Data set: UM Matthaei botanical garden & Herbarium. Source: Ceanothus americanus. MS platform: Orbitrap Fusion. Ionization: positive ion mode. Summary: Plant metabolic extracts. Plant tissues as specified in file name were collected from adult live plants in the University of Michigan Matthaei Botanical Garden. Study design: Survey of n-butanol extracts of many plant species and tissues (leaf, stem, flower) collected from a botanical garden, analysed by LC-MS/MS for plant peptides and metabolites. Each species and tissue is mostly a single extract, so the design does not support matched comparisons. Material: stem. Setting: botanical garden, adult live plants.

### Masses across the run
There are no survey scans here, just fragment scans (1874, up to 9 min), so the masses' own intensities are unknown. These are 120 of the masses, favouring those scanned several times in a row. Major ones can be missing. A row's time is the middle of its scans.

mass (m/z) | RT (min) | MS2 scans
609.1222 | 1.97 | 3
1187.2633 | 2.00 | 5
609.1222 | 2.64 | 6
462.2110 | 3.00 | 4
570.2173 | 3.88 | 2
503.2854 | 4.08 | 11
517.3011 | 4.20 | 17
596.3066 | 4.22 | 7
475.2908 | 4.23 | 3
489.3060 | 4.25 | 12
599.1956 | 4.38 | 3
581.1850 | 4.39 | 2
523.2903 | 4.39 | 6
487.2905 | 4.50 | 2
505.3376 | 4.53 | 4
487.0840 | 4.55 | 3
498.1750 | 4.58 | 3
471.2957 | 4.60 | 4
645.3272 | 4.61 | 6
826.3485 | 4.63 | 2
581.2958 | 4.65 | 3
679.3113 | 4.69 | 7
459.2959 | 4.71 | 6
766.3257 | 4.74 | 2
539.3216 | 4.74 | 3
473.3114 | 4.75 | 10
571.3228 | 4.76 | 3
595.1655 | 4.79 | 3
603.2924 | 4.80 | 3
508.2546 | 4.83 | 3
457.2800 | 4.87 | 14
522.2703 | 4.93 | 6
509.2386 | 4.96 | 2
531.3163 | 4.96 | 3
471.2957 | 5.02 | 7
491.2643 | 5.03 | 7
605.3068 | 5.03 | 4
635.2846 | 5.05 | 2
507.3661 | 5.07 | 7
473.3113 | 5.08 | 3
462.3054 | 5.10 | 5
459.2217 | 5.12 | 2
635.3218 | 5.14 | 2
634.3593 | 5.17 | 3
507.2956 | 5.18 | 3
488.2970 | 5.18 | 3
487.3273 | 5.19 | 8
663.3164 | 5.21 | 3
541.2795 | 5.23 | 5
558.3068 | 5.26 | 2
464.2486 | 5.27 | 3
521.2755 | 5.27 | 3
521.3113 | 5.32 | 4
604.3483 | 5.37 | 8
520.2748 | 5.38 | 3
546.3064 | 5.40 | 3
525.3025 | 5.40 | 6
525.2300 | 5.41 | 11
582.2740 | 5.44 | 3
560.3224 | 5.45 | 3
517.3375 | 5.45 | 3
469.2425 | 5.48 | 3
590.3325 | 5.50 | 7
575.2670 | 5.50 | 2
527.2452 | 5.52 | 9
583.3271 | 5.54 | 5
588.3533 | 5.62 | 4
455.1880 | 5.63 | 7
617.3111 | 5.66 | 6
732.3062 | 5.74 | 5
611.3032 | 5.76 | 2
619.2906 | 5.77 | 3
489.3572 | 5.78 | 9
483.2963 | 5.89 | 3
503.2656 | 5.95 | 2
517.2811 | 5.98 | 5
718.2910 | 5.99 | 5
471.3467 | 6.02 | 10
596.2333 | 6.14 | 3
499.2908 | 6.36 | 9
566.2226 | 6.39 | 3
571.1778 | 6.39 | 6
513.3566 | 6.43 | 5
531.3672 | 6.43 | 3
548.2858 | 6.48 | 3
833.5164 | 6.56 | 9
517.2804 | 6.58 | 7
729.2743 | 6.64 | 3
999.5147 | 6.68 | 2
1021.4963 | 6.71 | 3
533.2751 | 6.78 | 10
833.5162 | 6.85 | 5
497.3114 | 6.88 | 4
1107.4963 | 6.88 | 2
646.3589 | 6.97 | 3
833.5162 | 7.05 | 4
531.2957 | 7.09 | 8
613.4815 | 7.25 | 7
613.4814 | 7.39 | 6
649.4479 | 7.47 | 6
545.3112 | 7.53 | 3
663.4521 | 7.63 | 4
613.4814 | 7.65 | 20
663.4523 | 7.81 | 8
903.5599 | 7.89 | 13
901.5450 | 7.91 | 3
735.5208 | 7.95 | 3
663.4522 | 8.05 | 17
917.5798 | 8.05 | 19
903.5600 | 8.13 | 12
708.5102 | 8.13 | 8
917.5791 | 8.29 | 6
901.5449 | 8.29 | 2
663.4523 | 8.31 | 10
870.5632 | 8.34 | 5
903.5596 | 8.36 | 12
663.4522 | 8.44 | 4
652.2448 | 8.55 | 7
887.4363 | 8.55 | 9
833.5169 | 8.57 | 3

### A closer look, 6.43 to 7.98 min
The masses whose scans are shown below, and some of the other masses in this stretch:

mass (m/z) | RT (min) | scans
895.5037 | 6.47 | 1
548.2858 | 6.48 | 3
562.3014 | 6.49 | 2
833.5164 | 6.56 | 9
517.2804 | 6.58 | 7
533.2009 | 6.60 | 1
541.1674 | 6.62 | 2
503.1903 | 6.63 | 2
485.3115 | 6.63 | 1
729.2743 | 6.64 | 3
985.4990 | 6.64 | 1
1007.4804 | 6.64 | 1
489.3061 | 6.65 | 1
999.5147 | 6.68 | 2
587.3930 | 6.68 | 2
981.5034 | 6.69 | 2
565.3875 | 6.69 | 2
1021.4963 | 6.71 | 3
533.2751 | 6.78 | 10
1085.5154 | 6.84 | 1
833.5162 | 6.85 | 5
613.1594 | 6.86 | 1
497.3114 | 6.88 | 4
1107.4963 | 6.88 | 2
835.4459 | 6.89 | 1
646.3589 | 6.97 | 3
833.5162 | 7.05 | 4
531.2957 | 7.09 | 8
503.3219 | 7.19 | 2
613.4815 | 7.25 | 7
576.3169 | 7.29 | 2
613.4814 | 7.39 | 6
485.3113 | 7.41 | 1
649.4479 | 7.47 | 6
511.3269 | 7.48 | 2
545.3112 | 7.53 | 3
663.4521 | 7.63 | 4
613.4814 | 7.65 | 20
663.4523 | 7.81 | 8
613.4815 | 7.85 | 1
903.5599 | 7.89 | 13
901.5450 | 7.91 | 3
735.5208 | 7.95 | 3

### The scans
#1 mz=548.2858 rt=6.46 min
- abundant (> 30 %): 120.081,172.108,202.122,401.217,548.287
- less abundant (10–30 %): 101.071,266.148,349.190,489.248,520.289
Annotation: Neutral losses: CO to 520.289. Low-mass fragments fit 172.108 C7H14N3O2+, 120.081 C8H10N+, 101.071 C4H9N2O+. Often a marker: 120.081 (phenylalanine immonium); isomers are possible.

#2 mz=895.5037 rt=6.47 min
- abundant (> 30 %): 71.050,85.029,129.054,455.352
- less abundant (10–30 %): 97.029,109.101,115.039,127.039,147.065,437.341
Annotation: Best ion formula, uncertain: C47H75O16+.
Peak formulas, by exact mass:
m/z 71.050 C4H7O+
m/z 85.029 C4H5O2+
m/z 97.029 C5H5O2+
m/z 109.101 C8H13+
m/z 115.039 C5H7O3+
m/z 127.039 C6H7O3+
m/z 129.054 C6H9O3+
m/z 147.065 C6H11O4+
m/z 437.341 C30H45O2+
m/z 455.352 C30H47O3+

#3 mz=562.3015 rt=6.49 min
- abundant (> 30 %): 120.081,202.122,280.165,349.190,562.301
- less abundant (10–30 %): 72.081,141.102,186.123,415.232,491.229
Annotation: Likely formula C31H39N5O5 ([M+H]+, ion C31H40N5O5+).
Peak formulas, by exact mass:
m/z 72.081 C4H10N+
m/z 120.081 C8H10N+
m/z 141.102 C7H13N2O+
m/z 186.123 C8H16N3O2+
m/z 202.122 C13H16NO+
m/z 280.165 C14H22N3O3+
m/z 491.229 C27H31N4O5+ (loss of C4H9N)
m/z 562.301 C31H40N5O5+ precursor

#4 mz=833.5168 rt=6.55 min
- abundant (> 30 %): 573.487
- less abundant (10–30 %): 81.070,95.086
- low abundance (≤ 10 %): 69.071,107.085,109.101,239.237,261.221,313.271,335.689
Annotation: Likely formula C43H77O13P ([M+H]+, ion C43H78O13P+). Class: Glycerophospholipids.
Peak formulas, by exact mass:
m/z 69.071 C5H9+
m/z 81.070 C6H9+
m/z 95.086 C7H11+
m/z 107.085 C8H11+
m/z 109.101 C8H13+
m/z 239.237 C16H31O+
m/z 261.221 C18H29O+
m/z 573.487 C37H65O4+

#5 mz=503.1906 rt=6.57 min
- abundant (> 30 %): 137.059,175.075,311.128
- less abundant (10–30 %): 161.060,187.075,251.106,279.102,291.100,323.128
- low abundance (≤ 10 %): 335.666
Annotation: The ion is C26H31O10+.
Peak formulas, by exact mass:
m/z 137.059 C8H9O2+
m/z 161.060 C10H9O2+
m/z 175.075 C11H11O2+
m/z 187.075 C12H11O2+
m/z 251.106 C17H15O2+
m/z 279.102 C18H15O3+
m/z 291.100 C19H15O3+
m/z 311.128 C19H19O4+ (loss of C7H12O6)
m/z 323.128 C20H19O4+ (loss of C6H12O6)

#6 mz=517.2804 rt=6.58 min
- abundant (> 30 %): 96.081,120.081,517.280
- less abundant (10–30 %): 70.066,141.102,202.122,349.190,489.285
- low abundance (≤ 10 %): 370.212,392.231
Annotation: Likely formula C30H36N4O4 ([M+H]+, ion C30H37N4O4+). Class: Carboxylic acids and derivatives.
Peak formulas, by exact mass:
m/z 70.066 C4H8N+
m/z 96.081 C6H10N+
m/z 120.081 C8H10N+
m/z 141.102 C7H13N2O+
m/z 202.122 C13H16NO+
m/z 349.190 C22H25N2O2+ (loss of C8H12N2O2)
m/z 370.212 C21H28N3O3+ (loss of C9H9NO)
m/z 489.285 C29H37N4O3+ (loss of CO)
m/z 517.280 C30H37N4O4+ precursor

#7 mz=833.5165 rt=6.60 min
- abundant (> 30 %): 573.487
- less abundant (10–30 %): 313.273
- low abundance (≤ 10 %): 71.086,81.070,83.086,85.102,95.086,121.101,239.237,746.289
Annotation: Likely formula C43H77O13P ([M+H]+, ion C43H78O13P+). Class: Glycerophospholipids.
Peak formulas, by exact mass:
m/z 71.086 C5H11+
m/z 81.070 C6H9+
m/z 83.086 C6H11+
m/z 85.102 C6H13+
m/z 95.086 C7H11+
m/z 121.101 C9H13+
m/z 239.237 C16H31O+
m/z 313.273 C19H37O3+
m/z 573.487 C37H65O4+

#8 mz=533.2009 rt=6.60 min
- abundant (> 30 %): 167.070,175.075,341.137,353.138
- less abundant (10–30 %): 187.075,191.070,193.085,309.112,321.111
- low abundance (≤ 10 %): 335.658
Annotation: Tentatively COc1cc(C2Oc3c(OC)cc(C=CCO)cc3C2COC2OC(CO)C(O)C(O)C2O)cc(OC)c1O or a related isomer (C27H34O12, [M+H-H2O]+).
Peak formulas, by exact mass:
m/z 167.070 C9H11O3+
m/z 175.075 C11H11O2+
m/z 187.075 C12H11O2+
m/z 191.070 C11H11O3+
m/z 309.112 C19H17O4+
m/z 321.111 C20H17O4+
m/z 341.137 C20H21O5+ (loss of C7H12O6)
m/z 353.138 C21H21O5+ (loss of C6H12O6)

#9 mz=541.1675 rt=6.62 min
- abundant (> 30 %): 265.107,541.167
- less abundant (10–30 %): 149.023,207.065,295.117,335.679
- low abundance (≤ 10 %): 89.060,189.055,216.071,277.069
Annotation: Likely formula C26H30O11 ([M+Na]+, ion C26H30NaO11+).
Peak formulas, by exact mass:
m/z 89.060 C4H9O2+
m/z 149.023 C8H5O3+
m/z 189.055 C11H9O3+
m/z 207.065 C11H11O4+
m/z 265.107 C14H17O5+
m/z 277.069 C12H14NaO6+
m/z 541.167 C26H30NaO11+ precursor

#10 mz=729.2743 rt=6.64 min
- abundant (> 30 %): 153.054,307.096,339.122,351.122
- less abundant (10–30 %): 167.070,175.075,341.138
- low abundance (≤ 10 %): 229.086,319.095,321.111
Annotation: The ion is C37H45O15+.
Peak formulas, by exact mass:
m/z 153.054 C8H9O3+
m/z 167.070 C9H11O3+
m/z 175.075 C11H11O2+
m/z 229.086 C14H13O3+
m/z 307.096 C19H15O4+
m/z 319.095 C20H15O4+
m/z 339.122 C20H19O5+
m/z 341.138 C20H21O5+
m/z 351.122 C21H19O5+

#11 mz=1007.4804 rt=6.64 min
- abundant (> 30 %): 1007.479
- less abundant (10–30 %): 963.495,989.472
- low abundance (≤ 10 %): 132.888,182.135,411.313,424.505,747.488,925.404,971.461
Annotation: Best ion formula, uncertain: C49H76NaO20+.
Peak formulas, by exact mass:
m/z 411.313 C24H43O5+
m/z 963.495 C48H76NaO18+ (loss of CO2)
m/z 989.472 C49H74NaO19+ (loss of H2O)
m/z 1007.479 C49H76NaO20+ precursor

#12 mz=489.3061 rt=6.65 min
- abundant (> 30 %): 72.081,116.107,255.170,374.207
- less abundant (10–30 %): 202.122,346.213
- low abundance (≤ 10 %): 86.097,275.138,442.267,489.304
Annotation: Low-mass fragments fit 116.107 C6H14NO+, 86.097 C5H12N+, 72.081 C4H10N+.

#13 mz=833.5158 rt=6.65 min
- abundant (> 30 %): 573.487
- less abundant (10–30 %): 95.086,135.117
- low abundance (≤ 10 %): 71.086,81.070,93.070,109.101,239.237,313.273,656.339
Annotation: Likely formula C43H77O13P ([M+H]+, ion C43H78O13P+). Class: Glycerophospholipids.
Peak formulas, by exact mass:
m/z 71.086 C5H11+
m/z 81.070 C6H9+
m/z 93.070 C7H9+
m/z 95.086 C7H11+
m/z 109.101 C8H13+
m/z 135.117 C10H15+
m/z 239.237 C16H31O+
m/z 313.273 C19H37O3+
m/z 573.487 C37H65O4+

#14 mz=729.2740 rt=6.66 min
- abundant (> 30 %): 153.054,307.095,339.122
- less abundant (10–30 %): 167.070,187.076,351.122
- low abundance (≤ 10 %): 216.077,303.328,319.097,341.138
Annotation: The ion is C37H45O15+.
Peak formulas, by exact mass:
m/z 153.054 C8H9O3+
m/z 167.070 C9H11O3+
m/z 187.076 C12H11O2+
m/z 307.095 C19H15O4+
m/z 319.097 C20H15O4+
m/z 339.122 C20H19O5+
m/z 341.138 C20H21O5+
m/z 351.122 C21H19O5+

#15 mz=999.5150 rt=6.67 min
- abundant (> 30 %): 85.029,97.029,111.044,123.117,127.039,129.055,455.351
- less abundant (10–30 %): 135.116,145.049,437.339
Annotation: Likely formula C50H78O20 ([M+H]+, ion C50H79O20+). Class: Prenol lipids.
Peak formulas, by exact mass:
m/z 85.029 C4H5O2+
m/z 97.029 C5H5O2+
m/z 111.044 C6H7O2+
m/z 123.117 C9H15+
m/z 127.039 C6H7O3+
m/z 129.055 C6H9O3+
m/z 135.116 C10H15+
m/z 145.049 C6H9O4+
m/z 455.351 C30H47O3+

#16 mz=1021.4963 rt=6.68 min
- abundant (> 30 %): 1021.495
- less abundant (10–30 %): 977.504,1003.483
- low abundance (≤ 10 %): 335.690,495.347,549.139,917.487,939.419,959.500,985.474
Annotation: Appears at about the same time as scan 15, and the two masses fit one molecule, C50H78O20, as [M+H]+ there and [M+Na]+ here. That would make the ion C50H78NaO20+.
Peak formulas, by exact mass:
m/z 959.500 C49H76NaO17+ (loss of CH2O3)
m/z 977.504 C49H78NaO18+ (loss of CO2)
m/z 1003.483 C50H76NaO19+ (loss of H2O)
m/z 1021.495 C50H78NaO20+ precursor

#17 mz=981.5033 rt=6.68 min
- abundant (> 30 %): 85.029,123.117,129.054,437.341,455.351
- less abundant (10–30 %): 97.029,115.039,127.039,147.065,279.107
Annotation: Appears at about the same time as scan 15, and the two masses fit one molecule, C50H78O20, as [M+H]+ there and [M+H-H2O]+ here. The ion is then C50H77O19+.
Peak formulas, by exact mass:
m/z 85.029 C4H5O2+
m/z 97.029 C5H5O2+
m/z 115.039 C5H7O3+
m/z 123.117 C9H15+
m/z 127.039 C6H7O3+
m/z 129.054 C6H9O3+
m/z 147.065 C6H11O4+
m/z 279.107 C11H19O8+
m/z 437.341 C30H45O2+
m/z 455.351 C30H47O3+

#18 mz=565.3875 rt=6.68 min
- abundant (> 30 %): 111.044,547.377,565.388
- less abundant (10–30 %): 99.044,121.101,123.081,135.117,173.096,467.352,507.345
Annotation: Likely formula C36H52O5 ([M+H]+, ion C36H53O5+).
Peak formulas, by exact mass:
m/z 99.044 C5H7O2+
m/z 111.044 C6H7O2+
m/z 121.101 C9H13+
m/z 123.081 C8H11O+
m/z 135.117 C10H15+
m/z 173.096 C12H13O+
m/z 467.352 C31H47O3+ (loss of C5H6O2)
m/z 507.345 C33H47O4+ (loss of C3H6O)
m/z 547.377 C36H51O4+ (loss of H2O)
m/z 565.388 C36H53O5+ precursor

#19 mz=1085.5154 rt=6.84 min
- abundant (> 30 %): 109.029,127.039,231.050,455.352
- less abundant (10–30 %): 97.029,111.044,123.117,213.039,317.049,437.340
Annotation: Likely formula C53H80O23 ([M+H]+, ion C53H81O23+).
Peak formulas, by exact mass:
m/z 97.029 C5H5O2+
m/z 109.029 C6H5O2+
m/z 111.044 C6H7O2+
m/z 123.117 C9H15+
m/z 127.039 C6H7O3+
m/z 213.039 C9H9O6+
m/z 231.050 C9H11O7+
m/z 317.049 C12H13O10+
m/z 437.340 C30H45O2+
m/z 455.352 C30H47O3+

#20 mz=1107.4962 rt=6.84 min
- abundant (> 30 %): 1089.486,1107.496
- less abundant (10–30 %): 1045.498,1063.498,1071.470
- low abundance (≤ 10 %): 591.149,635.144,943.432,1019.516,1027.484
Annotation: Comes out with scan 19, and together they fit one molecule, C53H80O23, as [M+H]+ there and [M+Na]+ here. The ion is then C53H80NaO23+.
Peak formulas, by exact mass:
m/z 1019.516 C51H80NaO19+ (loss of C2O4)
m/z 1027.484 C52H76NaO19+ (loss of CH4O4)
m/z 1045.498 C52H78NaO20+ (loss of CH2O3)
m/z 1089.486 C53H78NaO22+ (loss of H2O)
m/z 1107.496 C53H80NaO23+ precursor

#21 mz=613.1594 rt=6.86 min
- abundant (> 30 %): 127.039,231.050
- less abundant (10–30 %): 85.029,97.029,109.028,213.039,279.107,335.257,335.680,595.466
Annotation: Low-mass fragments fit 97.029 C5H5O2+, 85.029 C4H5O2+.

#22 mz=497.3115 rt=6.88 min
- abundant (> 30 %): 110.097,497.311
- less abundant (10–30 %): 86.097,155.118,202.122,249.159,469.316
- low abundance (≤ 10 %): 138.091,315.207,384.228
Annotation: Neutral losses: CO to 469.316. Low-mass fragments fit 110.097 C7H12N+, 86.097 C5H12N+. Often a marker: 86.097 (leucine or isoleucine immonium); isomers are possible.

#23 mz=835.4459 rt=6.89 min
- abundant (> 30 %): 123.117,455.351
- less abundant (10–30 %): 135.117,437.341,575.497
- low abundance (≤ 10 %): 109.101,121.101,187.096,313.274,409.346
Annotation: Best ion formula, uncertain: C44H67O15+.
Peak formulas, by exact mass:
m/z 109.101 C8H13+
m/z 121.101 C9H13+
m/z 123.117 C9H15+
m/z 135.117 C10H15+
m/z 187.096 C9H15O4+
m/z 313.274 C19H37O3+
m/z 409.346 C29H45O+
m/z 437.341 C30H45O2+
m/z 455.351 C30H47O3+

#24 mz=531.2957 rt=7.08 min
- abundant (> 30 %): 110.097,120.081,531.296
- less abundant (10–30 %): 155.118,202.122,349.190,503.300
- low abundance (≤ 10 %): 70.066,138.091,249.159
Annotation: Neutral losses: CO to 503.300. Low-mass fragments fit 120.081 C8H10N+, 110.097 C7H12N+, 70.066 C4H8N+. Often a marker: 120.081 (phenylalanine immonium); isomers are possible.

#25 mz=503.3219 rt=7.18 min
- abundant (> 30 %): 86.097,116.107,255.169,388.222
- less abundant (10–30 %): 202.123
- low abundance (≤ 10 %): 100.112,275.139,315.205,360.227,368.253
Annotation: Likely formula C27H42N4O5 ([M+H]+, ion C27H43N4O5+). Class: Carboxylic acids and derivatives.
Peak formulas, by exact mass:
m/z 86.097 C5H12N+
m/z 100.112 C6H14N+
m/z 116.107 C6H14NO+
m/z 202.123 C13H16NO+
m/z 255.169 C13H23N2O3+
m/z 275.139 C15H19N2O3+
m/z 388.222 C21H30N3O4+ (loss of C6H13NO)

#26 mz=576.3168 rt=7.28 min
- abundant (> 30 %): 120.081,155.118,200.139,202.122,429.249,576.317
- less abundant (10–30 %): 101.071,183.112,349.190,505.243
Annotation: Low-mass fragments fit 120.081 C8H10N+, 101.071 C4H9N2O+. Often a marker: 120.081 (phenylalanine immonium); isomers are possible.

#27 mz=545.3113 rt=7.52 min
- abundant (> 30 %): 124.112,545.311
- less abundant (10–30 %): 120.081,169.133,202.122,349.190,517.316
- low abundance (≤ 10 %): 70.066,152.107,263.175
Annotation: Neutral losses: CO to 517.316. Low-mass fragments fit 124.112 C8H14N+, 120.081 C8H10N+, 70.066 C4H8N+. Often a marker: 120.081 (phenylalanine immonium); isomers are possible.

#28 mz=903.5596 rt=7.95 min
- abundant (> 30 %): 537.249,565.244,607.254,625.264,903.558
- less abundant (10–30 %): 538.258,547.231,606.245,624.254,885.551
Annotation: Tentatively C=Cc1c(C)c2cc3nc(c4c5nc(cc6[nH]c(cc1[nH]2)c(C)c6CC)C(C)=C5C(=O)OC4(O)C(=O)OC)C(CCC(=O)OCC=C(C)CCCC(C)CCCC(C)CCCC(C)C)C3C or a related isomer (C55H74N4O7, [M+H]+). Class: Tetrapyrroles and derivatives.
Peak formulas, by exact mass:
m/z 537.249 C32H33N4O4+
m/z 547.231 C30H33N3O7+•
m/z 565.244 C33H33N4O5+
m/z 607.254 C35H35N4O6+
m/z 625.264 C35H37N4O7+
m/z 885.551 C55H73N4O6+ (loss of H2O)
m/z 903.558 C55H75N4O7+ precursor

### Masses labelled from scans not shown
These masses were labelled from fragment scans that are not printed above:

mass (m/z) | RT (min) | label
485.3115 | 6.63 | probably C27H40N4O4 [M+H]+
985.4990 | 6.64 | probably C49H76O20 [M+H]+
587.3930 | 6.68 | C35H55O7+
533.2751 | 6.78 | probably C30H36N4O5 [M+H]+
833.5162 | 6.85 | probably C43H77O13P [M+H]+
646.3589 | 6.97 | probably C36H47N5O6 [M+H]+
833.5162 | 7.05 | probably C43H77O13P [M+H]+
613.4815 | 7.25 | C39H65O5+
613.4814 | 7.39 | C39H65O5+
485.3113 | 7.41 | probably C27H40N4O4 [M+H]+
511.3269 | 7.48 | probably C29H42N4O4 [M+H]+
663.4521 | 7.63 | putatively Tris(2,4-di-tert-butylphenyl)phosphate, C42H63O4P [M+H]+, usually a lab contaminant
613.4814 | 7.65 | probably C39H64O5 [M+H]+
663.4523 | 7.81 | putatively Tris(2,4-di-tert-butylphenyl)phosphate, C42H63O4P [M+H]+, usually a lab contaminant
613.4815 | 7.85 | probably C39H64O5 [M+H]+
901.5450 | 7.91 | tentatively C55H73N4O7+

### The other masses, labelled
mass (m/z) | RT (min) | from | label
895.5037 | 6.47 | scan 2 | tentatively C47H75O16+
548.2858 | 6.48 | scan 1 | unlabelled
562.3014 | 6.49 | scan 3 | probably C31H39N5O5 [M+H]+
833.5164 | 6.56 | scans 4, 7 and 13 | probably C43H77O13P [M+H]+
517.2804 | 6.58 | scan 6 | probably C30H36N4O4 [M+H]+
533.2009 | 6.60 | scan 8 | tentatively COc1cc(C2Oc3c(OC)cc(C=CCO)cc3C2COC2OC(CO)C(O)C(O)C2O)cc(OC)c1O or an isomer, C27H34O12 [M+H-H2O]+
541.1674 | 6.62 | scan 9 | probably C26H30O11 [M+Na]+
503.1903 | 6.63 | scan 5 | C26H31O10+
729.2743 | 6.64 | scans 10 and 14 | C37H45O15+
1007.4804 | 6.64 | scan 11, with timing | probably [M+Na]+ of the molecule that gives 985.4990 (C49H76O20)
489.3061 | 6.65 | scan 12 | unlabelled
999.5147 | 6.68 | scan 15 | probably C50H78O20 [M+H]+
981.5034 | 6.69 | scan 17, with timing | probably [M+H-H2O]+ of the molecule that gives 999.5147 (C50H78O20)
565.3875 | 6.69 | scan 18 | probably C36H52O5 [M+H]+
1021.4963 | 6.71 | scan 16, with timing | probably [M+Na]+ of the molecule that gives 999.5147 (C50H78O20)
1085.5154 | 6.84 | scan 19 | probably C53H80O23 [M+H]+
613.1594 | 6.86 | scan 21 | unlabelled
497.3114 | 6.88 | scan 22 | unlabelled
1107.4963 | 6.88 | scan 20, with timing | probably [M+Na]+ of the molecule that gives 1085.5154 (C53H80O23)
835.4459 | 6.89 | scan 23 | tentatively C44H67O15+
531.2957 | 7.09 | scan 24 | unlabelled
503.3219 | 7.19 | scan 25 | probably C27H42N4O5 [M+H]+
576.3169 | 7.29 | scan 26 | unlabelled
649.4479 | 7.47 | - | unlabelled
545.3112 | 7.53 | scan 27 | unlabelled
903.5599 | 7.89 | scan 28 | tentatively C=Cc1c(C)c2cc3nc(c4c5nc(cc6[nH]c(cc1[nH]2)c(C)c6CC)C(C)=C5C(=O)OC4(O)C(=O)OC)C(CCC(=O)OCC=C(C)CCCC(C)CCCC(C)CCCC(C)C)C3C or an isomer, C55H74N4O7 [M+H]+
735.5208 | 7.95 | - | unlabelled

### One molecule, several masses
- At 6.64 min, 2 masses probably come from one molecule, C49H76O20: 985.4990 [M+H]+ and 1007.4804 [M+Na]+.
- At 6.68 min, 3 masses probably come from one molecule, C50H78O20: 999.5147 [M+H]+, 1021.4963 [M+Na]+ and 981.5034 [M+H-H2O]+.
- At 6.84 min, 2 masses probably come from one molecule, C53H80O23: 1085.5154 [M+H]+ and 1107.4963 [M+Na]+.